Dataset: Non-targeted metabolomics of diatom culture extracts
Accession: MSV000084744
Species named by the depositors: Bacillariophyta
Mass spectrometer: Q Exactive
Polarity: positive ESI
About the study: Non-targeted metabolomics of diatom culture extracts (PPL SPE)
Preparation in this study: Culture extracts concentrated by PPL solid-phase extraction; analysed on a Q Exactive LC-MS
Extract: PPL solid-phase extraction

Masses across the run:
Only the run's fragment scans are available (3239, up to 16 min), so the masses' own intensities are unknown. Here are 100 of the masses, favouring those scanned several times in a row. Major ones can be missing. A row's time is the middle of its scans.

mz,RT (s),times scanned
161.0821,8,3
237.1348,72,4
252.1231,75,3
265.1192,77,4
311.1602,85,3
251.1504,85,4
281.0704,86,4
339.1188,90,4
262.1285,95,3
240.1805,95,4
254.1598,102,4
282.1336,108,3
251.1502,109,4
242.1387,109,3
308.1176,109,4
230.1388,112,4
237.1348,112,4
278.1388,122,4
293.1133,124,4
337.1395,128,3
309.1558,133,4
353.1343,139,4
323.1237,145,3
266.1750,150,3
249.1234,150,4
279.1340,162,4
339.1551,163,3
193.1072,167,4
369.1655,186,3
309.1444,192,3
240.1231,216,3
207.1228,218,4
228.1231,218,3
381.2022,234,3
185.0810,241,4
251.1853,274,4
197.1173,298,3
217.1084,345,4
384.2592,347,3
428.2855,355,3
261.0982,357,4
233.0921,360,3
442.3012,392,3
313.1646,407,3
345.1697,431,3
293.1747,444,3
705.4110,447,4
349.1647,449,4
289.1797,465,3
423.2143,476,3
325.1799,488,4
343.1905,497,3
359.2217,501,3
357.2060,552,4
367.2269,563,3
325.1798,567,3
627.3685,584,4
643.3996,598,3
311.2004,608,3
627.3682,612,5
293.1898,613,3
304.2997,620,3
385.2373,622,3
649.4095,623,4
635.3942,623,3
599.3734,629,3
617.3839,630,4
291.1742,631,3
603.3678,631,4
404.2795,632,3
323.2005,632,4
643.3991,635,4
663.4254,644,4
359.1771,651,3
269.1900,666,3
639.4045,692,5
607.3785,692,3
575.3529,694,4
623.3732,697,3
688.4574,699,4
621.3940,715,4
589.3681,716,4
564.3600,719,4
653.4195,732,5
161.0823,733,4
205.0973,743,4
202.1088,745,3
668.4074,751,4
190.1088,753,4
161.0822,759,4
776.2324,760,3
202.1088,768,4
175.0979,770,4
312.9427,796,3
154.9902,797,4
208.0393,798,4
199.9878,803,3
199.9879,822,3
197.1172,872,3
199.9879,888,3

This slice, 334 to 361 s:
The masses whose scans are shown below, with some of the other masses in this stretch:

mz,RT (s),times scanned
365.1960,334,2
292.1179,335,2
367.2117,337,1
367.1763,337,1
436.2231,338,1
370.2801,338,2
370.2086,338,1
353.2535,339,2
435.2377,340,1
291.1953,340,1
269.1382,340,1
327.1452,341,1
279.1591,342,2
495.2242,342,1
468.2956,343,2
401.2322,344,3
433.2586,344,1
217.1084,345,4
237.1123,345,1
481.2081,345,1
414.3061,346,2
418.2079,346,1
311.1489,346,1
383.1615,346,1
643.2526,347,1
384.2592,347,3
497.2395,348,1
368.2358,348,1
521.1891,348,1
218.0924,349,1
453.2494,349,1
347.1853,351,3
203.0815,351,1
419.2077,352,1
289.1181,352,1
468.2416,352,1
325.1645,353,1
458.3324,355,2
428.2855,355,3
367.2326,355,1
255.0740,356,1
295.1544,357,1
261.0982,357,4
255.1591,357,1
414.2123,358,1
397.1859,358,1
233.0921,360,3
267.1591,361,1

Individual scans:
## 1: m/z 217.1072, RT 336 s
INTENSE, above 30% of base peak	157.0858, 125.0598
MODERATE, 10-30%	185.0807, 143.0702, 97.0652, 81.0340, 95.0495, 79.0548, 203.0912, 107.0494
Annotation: Ion C10H17O5+, likely [M+H]+ of C10H16O5; structure open.
Peaks:
- 79.0548 C6H7+ (loss of C4H10O5)
- 81.0340 C5H5O+ (loss of C5H12O4)
- 95.0495 C6H7O+ (loss of C4H10O4)
- 97.0652 C6H9O+ (loss of C4H8O4)
- 107.0494 C7H7O+
- 125.0598 C7H9O2+ (loss of C3H8O3)
- 143.0702 C7H11O3+ (loss of C3H6O2)
- 157.0858 C8H13O3+ (loss of C2H4O2)
- 185.0807 C9H13O4+ (loss of CH4O)
- 203.0912 C9H15O5+ (loss of CH2)

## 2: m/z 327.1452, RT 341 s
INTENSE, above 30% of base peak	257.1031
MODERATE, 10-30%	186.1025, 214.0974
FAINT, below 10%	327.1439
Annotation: Best ion formula, uncertain: C17H19N4O3+.
Peaks:
- 186.1025 C11H12N3+ (loss of C6H7NO3)
- 214.0974 C12H12N3O+ (loss of C5H7NO2)
- 257.1031 C13H13N4O2+ (loss of C4H6O)
- 327.1439 precursor

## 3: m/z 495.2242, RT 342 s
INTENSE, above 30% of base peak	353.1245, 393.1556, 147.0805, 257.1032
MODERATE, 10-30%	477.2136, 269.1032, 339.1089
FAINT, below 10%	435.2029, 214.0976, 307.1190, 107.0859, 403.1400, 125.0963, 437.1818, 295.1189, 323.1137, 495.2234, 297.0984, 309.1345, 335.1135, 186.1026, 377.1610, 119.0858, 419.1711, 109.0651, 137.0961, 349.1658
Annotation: Ion C26H31N4O6+, likely [M+H]+ of C26H30N4O6; structure open. Class: Pteridines and derivatives.
Peaks:
- 107.0859 C8H11+
- 125.0963 C8H13O+
- 147.0805 C10H11O+
- 186.1026 C11H12N3+
- 214.0976 C12H12N3O+
- 257.1032 C13H13N4O2+
- 269.1032 C14H13N4O2+
- 295.1189 C16H15N4O2+
- 297.0984 C15H13N4O3+ (loss of C11H18O3)
- 307.1190 C17H15N4O2+ (loss of C9H16O4)
- 309.1345 C17H17N4O2+ (loss of C9H14O4)
- 323.1137 C17H15N4O3+ (loss of C9H16O3)
- 335.1135 C18H15N4O3+ (loss of C8H16O3)
- 339.1089 C17H15N4O4+ (loss of C9H16O2)
- 353.1245 C18H17N4O4+ (loss of C8H14O2)
- 377.1610 C21H21N4O3+ (loss of C5H10O3)
- 393.1556 C21H21N4O4+ (loss of C5H10O2)
- 435.2029 C24H27N4O4+ (loss of C2H4O2)
- 437.1818 C23H25N4O5+ (loss of C3H6O)
- 477.2136 C26H29N4O5+ (loss of H2O)
- 495.2234 precursor

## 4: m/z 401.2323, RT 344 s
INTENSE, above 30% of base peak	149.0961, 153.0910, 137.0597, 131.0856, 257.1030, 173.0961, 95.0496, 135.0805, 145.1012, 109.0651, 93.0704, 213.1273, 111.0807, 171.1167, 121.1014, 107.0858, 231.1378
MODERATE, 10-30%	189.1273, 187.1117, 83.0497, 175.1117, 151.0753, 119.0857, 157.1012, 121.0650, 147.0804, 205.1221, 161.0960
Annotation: Ion C24H33O5+, likely [M+H]+ of C24H32O5; structure open.
Peaks:
- 83.0497 C5H7O+
- 93.0704 C7H9+
- 95.0496 C6H7O+
- 107.0858 C8H11+
- 109.0651 C7H9O+
- 111.0807 C7H11O+
- 119.0857 C9H11+
- 121.0650 C8H9O+
- 131.0856 C10H11+
- 137.0597 C8H9O2+
- 147.0804 C10H11O+
- 151.0753 C9H11O2+
- 153.0910 C9H13O2+
- 157.1012 C12H13+
- 161.0960 C11H13O+
- 171.1167 C13H15+
- 173.0961 C12H13O+
- 175.1117 C12H15O+
- 187.1117 C13H15O+
- 189.1273 C13H17O+
- 205.1221 C13H17O2+ (loss of C11H16O3)
- 213.1273 C15H17O+ (loss of C9H16O4)
- 231.1378 C15H19O2+ (loss of C9H14O3)

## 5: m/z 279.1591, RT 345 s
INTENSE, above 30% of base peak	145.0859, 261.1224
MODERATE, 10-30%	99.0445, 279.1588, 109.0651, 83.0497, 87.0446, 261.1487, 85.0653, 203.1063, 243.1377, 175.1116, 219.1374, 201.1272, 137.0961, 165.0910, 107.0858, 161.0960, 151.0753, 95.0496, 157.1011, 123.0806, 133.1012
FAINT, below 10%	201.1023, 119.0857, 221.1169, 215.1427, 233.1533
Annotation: Ion C16H23O4+, likely [M+H]+ of C16H22O4; structure open.
Peaks:
- 83.0497 C5H7O+ (loss of C11H16O3)
- 85.0653 C5H9O+ (loss of C11H14O3)
- 87.0446 C4H7O2+ (loss of C12H16O2)
- 95.0496 C6H7O+ (loss of C10H16O3)
- 99.0445 C5H7O2+ (loss of C11H16O2)
- 107.0858 C8H11+ (loss of C8H12O4)
- 109.0651 C7H9O+ (loss of C9H14O3)
- 119.0857 C9H11+ (loss of C7H12O4)
- 137.0961 C9H13O+ (loss of C7H10O3)
- 151.0753 C9H11O2+ (loss of C7H12O2)
- 157.1011 C12H13+ (loss of C4H10O4)
- 161.0960 C11H13O+ (loss of C5H10O3)
- 165.0910 C10H13O2+ (loss of C6H10O2)
- 175.1116 C12H15O+ (loss of C4H8O3)
- 201.1272 C14H17O+ (loss of C2H6O3)
- 203.1063 C13H15O2+ (loss of C3H8O2)
- 215.1427 C15H19O+ (loss of CH2O2 + H2O)
- 219.1374 C14H19O2+ (loss of C2H4O2)
- 221.1169 C13H17O3+ (loss of C3H6O)
- 233.1533 C15H21O2+ (loss of CH2O2)
- 243.1377 C16H19O2+ (loss of 2 H2O)
- 261.1487 C16H21O3+ (loss of H2O)
- 279.1588 precursor

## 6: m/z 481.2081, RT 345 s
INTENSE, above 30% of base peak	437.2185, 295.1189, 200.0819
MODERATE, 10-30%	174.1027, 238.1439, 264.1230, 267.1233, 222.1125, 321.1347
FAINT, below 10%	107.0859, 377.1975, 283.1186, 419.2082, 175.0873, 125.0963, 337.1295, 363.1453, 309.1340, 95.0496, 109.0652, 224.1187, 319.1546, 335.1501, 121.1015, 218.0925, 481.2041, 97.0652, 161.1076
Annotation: Losses from the precursor: CO2 to 437.2185. Low-mass fragments fit 174.1027 C10H12N3+, 125.0963 C8H13O+, 107.0859 C8H11+. Tentative formulas, best first: C25H29N4O6+ 0.25.

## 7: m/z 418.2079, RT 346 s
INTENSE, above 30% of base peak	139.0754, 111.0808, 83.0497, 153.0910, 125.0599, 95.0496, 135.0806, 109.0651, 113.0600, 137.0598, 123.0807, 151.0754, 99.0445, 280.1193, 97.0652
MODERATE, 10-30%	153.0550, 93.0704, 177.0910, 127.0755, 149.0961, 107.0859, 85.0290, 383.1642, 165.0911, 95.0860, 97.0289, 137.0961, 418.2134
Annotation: Ion C19H32NO9+, likely [M+NH4]+ of C19H28O9; structure open.
Peaks:
- 83.0497 C5H7O+
- 85.0290 C4H5O2+
- 93.0704 C7H9+
- 95.0496 C6H7O+
- 95.0860 C7H11+
- 97.0289 C5H5O2+
- 97.0652 C6H9O+
- 99.0445 C5H7O2+
- 107.0859 C8H11+
- 109.0651 C7H9O+
- 111.0808 C7H11O+
- 113.0600 C6H9O2+
- 125.0599 C7H9O2+
- 127.0755 C7H11O2+
- 137.0598 C8H9O2+
- 137.0961 C9H13O+
- 139.0754 C8H11O2+
- 151.0754 C9H11O2+
- 153.0550 C8H9O3+
- 153.0910 C9H13O2+
- 165.0911 C10H13O2+
- 177.0910 C11H13O2+

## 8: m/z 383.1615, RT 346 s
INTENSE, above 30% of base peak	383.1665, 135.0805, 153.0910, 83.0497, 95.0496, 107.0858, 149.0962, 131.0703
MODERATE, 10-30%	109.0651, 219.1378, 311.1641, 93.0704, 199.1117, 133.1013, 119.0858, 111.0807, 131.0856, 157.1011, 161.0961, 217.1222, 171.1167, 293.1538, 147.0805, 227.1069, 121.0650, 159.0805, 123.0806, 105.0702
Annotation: Low-mass fragments fit 171.1167 C13H15+, 157.1011 C12H13+, 153.0910 C9H13O2+, 131.0856 C10H11+, 131.0703 C6H11O3+, 121.0650 C8H9O+, 119.0858 C9H11+, 111.0807 C7H11O+, 109.0651 C7H9O+, 107.0858 C8H11+, 105.0702 C8H9+, 95.0496 C6H7O+.

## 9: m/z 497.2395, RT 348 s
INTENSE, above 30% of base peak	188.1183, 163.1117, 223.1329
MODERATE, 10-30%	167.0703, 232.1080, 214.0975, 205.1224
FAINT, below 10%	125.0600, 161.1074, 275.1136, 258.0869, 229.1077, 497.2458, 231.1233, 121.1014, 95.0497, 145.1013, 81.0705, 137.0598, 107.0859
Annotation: Best ion formula, uncertain: C26H33N4O6+.
Peaks:
- 95.0497 C6H7O+
- 125.0600 C7H9O2+
- 161.1074 C10H13N2+
- 163.1117 C11H15O+
- 167.0703 C9H11O3+
- 188.1183 C11H14N3+
- 205.1224 C13H17O2+
- 214.0975 C12H12N3O+
- 223.1329 C13H19O3+
- 232.1080 C12H14N3O2+
- 258.0869 C13H12N3O3+
- 275.1136 C13H15N4O3+

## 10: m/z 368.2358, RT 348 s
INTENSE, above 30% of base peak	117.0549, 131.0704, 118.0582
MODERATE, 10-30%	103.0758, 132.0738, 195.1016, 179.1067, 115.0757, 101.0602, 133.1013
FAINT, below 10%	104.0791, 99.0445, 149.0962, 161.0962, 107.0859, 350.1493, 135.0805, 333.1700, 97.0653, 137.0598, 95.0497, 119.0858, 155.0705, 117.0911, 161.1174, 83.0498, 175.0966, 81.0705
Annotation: Best ion formula, uncertain: C17H35O8+. The selected precursor is its M+1 isotope peak.

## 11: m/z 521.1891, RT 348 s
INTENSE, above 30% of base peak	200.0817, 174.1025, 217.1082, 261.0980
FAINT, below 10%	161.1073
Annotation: Low-mass fragments fit 174.1025 C10H12N3+, 161.1073 C10H13N2+.

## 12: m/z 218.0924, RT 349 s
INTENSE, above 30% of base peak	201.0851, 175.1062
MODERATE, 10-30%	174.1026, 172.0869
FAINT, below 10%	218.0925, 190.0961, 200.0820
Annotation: Losses from the precursor: CO2 to 174.1026, CH2O2 to 172.0869. Low-mass fragments fit 174.1026 C10H12N3+, 172.0869 C10H10N3+.

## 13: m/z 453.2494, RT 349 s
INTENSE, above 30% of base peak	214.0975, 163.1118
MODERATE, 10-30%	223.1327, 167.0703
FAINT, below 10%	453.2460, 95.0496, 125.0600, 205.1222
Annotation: Best ion formula, uncertain: C25H33N4O4+.
Peaks:
- 95.0496 C6H7O+
- 125.0600 C7H9O2+
- 163.1118 C11H15O+
- 167.0703 C9H11O3+
- 214.0975 C12H12N3O+
- 223.1327 C13H19O3+
- 453.2460 precursor

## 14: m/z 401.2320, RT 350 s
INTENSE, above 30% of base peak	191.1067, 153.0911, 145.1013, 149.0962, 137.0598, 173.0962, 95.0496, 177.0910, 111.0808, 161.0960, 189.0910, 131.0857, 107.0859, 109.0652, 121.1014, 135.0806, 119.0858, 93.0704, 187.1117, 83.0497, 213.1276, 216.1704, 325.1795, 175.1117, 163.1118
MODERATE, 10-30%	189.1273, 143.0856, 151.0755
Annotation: Ion C24H33O5+, likely [M+H]+ of C24H32O5; structure open.
Peaks:
- 83.0497 C5H7O+
- 93.0704 C7H9+
- 95.0496 C6H7O+
- 107.0859 C8H11+
- 109.0652 C7H9O+
- 111.0808 C7H11O+
- 119.0858 C9H11+
- 131.0857 C10H11+
- 137.0598 C8H9O2+
- 143.0856 C11H11+
- 151.0755 C9H11O2+
- 153.0911 C9H13O2+
- 161.0960 C11H13O+
- 163.1118 C11H15O+
- 173.0962 C12H13O+
- 175.1117 C12H15O+
- 177.0910 C11H13O2+
- 187.1117 C13H15O+
- 189.0910 C12H13O2+
- 189.1273 C13H17O+
- 191.1067 C12H15O2+
- 213.1276 C15H17O+ (loss of C9H16O4)
- 325.1795 C21H25O3+ (loss of C3H8O2)

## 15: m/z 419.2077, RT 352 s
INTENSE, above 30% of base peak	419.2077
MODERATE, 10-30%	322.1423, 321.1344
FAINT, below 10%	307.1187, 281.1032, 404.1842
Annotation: Best ion formula, uncertain: C24H27N4O3+.
Peaks:
- 281.1032 C15H13N4O2+ (loss of C9H14O)
- 307.1187 C17H15N4O2+ (loss of C7H12O)
- 321.1344 C18H17N4O2+ (loss of C6H10O)
- 322.1423 C18H18N4O2+•
- 419.2077 precursor

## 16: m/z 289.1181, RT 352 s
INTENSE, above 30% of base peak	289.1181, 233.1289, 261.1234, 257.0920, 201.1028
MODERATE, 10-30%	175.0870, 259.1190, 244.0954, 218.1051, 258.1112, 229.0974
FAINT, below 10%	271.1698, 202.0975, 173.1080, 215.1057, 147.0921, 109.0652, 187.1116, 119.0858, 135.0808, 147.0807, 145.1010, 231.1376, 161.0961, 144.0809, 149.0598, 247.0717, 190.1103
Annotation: Best formula C15H16N2O4 as [M+H]+; not identified further.
Peaks:
- 109.0652 C7H9O+ (loss of C8H8N2O3)
- 119.0858 C9H11+ (loss of C6H6N2O4)
- 144.0809 C10H10N+ (loss of C5H7NO4)
- 147.0807 C10H11O+ (loss of C5H6N2O3)
- 147.0921 C9H11N2+ (loss of C6H6O4)
- 149.0598 C9H9O2+ (loss of C6H8N2O2)
- 161.0961 C11H13O+ (loss of C4H4N2O3)
- 173.1080 C11H13N2+ (loss of C4H4O4)
- 175.0870 C10H11N2O+ (loss of C5H6O3)
- 187.1116 C13H15O+ (loss of C2H2N2O3)
- 201.1028 C12H13N2O+ (loss of C3H4O3)
- 218.1051 C12H14N2O2+•
- 229.0974 C13H13N2O2+ (loss of C2H4O2)
- 233.1289 C13H17N2O2+ (loss of C2O2)
- 247.0717 C12H11N2O4+ (loss of C3H6)
- 257.0920 C14H13N2O3+ (loss of CH4O)
- 261.1234 C14H17N2O3+ (loss of CO)
- 289.1181 precursor

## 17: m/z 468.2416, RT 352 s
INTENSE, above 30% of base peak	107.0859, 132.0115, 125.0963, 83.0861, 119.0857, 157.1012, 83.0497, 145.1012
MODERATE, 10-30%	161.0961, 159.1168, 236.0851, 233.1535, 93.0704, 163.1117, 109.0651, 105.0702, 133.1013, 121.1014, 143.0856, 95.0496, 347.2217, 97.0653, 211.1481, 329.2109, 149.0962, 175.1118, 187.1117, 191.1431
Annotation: Best ion formula, uncertain: C24H38NO6S+.
Peaks:
- 83.0497 C5H7O+
- 83.0861 C6H11+
- 93.0704 C7H9+
- 95.0496 C6H7O+
- 97.0653 C6H9O+
- 105.0702 C8H9+
- 107.0859 C8H11+
- 109.0651 C7H9O+
- 119.0857 C9H11+
- 125.0963 C8H13O+
- 132.0115 C4H6NO2S+
- 143.0856 C11H11+
- 157.1012 C12H13+
- 159.1168 C12H15+
- 161.0961 C11H13O+
- 163.1117 C11H15O+
- 175.1118 C12H15O+
- 187.1117 C13H15O+
- 191.1431 C13H19O+
- 211.1481 C16H19+
- 233.1535 C15H21O2+
- 329.2109 C21H29O3+ (loss of C3H9NO3S)
- 347.2217 C21H31O4+ (loss of C3H7NO2S)

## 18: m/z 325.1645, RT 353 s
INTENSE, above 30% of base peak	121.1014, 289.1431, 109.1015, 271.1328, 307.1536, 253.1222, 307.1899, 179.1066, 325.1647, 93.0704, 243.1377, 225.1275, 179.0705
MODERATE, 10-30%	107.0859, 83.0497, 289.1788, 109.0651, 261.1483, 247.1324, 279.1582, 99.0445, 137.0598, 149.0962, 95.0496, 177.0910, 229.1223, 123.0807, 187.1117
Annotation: Composition C17H25O6+; not identified further.
Peaks:
- 83.0497 C5H7O+
- 93.0704 C7H9+
- 95.0496 C6H7O+
- 99.0445 C5H7O2+
- 107.0859 C8H11+
- 109.0651 C7H9O+
- 109.1015 C8H13+
- 137.0598 C8H9O2+ (loss of C9H16O4)
- 177.0910 C11H13O2+ (loss of C6H12O4)
- 179.0705 C10H11O3+ (loss of C7H14O3)
- 179.1066 C11H15O2+ (loss of C6H10O4)
- 187.1117 C13H15O+ (loss of C4H10O5)
- 225.1275 C16H17O+
- 229.1223 C15H17O2+
- 243.1377 C16H19O2+
- 247.1324 C15H19O3+ (loss of C2H6O3)
- 253.1222 C17H17O2+
- 261.1483 C16H21O3+ (loss of CH2O2 + H2O)
- 271.1328 C17H19O3+ (loss of 3 H2O)
- 279.1582 C16H23O4+ (loss of CH2O2)
- 289.1431 C17H21O4+ (loss of 2 H2O)
- 307.1536 C17H23O5+ (loss of H2O)
- 325.1647 precursor

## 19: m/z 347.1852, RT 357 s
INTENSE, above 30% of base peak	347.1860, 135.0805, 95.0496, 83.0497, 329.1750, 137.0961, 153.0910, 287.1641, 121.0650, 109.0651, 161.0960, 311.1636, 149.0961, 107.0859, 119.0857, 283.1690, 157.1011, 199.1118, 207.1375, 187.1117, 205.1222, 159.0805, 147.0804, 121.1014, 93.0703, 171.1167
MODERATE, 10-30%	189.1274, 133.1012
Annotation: Composition C20H27O5+; not identified further.
Peaks:
- 83.0497 C5H7O+
- 93.0703 C7H9+
- 95.0496 C6H7O+
- 107.0859 C8H11+
- 109.0651 C7H9O+
- 119.0857 C9H11+
- 121.0650 C8H9O+
- 137.0961 C9H13O+
- 147.0804 C10H11O+
- 153.0910 C9H13O2+ (loss of C11H14O3)
- 157.1011 C12H13+ (loss of C8H14O5)
- 159.0805 C11H11O+ (loss of C9H16O4)
- 161.0960 C11H13O+ (loss of C9H14O4)
- 171.1167 C13H15+ (loss of C7H12O5)
- 187.1117 C13H15O+ (loss of C7H12O4)
- 189.1274 C13H17O+ (loss of C7H10O4)
- 199.1118 C14H15O+ (loss of C6H12O4)
- 205.1222 C13H17O2+ (loss of C7H10O3)
- 207.1375 C13H19O2+ (loss of C7H8O3)
- 283.1690 C19H23O2+ (loss of CH2O2 + H2O)
- 287.1641 C18H23O3+ (loss of C2H4O2)
- 311.1636 C20H23O3+ (loss of 2 H2O)
- 329.1750 C20H25O4+ (loss of H2O)
- 347.1860 precursor

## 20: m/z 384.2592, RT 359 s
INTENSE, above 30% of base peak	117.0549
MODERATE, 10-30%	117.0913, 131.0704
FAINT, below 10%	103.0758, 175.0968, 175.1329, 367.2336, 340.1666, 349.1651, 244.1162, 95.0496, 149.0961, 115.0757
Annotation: Ion C17H38NO8+, likely [M+NH4]+ of C17H34O8; structure open.
Peaks:
- 103.0758 C5H11O2+
- 117.0549 C5H9O3+
- 117.0913 C6H13O2+
- 131.0704 C6H11O3+
- 175.0968 C8H15O4+
- 175.1329 C9H19O3+
- 367.2336 C17H35O8+ (loss of NH3)

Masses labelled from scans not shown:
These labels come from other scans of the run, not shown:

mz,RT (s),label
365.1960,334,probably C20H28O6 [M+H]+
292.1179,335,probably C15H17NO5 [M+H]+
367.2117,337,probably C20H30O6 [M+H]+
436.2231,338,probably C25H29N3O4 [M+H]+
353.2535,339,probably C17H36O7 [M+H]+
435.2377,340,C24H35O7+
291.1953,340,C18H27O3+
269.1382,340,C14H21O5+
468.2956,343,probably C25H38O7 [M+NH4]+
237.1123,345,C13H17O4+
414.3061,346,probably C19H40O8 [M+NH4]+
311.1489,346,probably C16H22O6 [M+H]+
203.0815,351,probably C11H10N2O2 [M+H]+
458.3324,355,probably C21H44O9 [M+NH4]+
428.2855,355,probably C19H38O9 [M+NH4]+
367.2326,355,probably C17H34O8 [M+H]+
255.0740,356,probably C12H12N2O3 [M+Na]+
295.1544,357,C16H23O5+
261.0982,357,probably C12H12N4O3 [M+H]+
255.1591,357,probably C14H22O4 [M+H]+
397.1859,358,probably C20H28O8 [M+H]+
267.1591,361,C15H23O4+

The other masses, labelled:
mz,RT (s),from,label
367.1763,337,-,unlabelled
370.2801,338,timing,probably [M+NH4]+ of the molecule that gives 353.2535 (C17H36O7)
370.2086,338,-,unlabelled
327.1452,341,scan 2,tentatively C17H19N4O3+
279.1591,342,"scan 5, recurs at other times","probably C16H22O4 [M+H]+ (perhaps background, or a peak's tail)"
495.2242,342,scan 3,probably C26H30N4O6 [M+H]+
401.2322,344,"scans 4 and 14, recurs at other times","probably C24H32O5 [M+H]+ (perhaps background, or a peak's tail)"
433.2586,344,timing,probably [M+H-H2O]+ of the molecule that gives 468.2956 (C25H38O7)
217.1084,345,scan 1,probably C10H16O5 [M+H]+
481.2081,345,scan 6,unlabelled
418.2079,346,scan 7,probably C19H28O9 [M+NH4]+
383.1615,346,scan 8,unlabelled
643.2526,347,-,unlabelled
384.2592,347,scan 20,probably C17H34O8 [M+NH4]+
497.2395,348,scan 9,tentatively C26H33N4O6+
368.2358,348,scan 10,perhaps an isotope peak of C17H35O8+
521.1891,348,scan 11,unlabelled
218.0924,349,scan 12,unlabelled
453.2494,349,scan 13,tentatively C25H33N4O4+
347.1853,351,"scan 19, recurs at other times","C20H27O5+ (perhaps background, or a peak's tail)"
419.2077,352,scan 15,tentatively C24H27N4O3+
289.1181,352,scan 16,probably C15H16N2O4 [M+H]+
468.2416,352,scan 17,tentatively C24H38NO6S+
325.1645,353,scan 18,C17H25O6+
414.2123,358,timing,probably [M+NH4]+ of the molecule that gives 397.1859 (C20H28O8)
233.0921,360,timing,probably [M+H]+ of the molecule that gives 255.0740 (C12H12N2O3)

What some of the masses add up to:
- At 339 s, 2 masses probably come from one molecule, C17H36O7: 353.2535 [M+H]+ and 370.2801 [M+NH4]+.
- At 343 s, 2 masses probably come from one molecule, C25H38O7: 468.2956 [M+NH4]+ and 433.2586 [M+H-H2O]+.
- At 356 s, 2 masses probably come from one molecule, C12H12N2O3: 255.0740 [M+Na]+ and 233.0921 [M+H]+.
- At 358 s, 2 masses probably come from one molecule, C20H28O8: 397.1859 [M+H]+ and 414.2123 [M+NH4]+.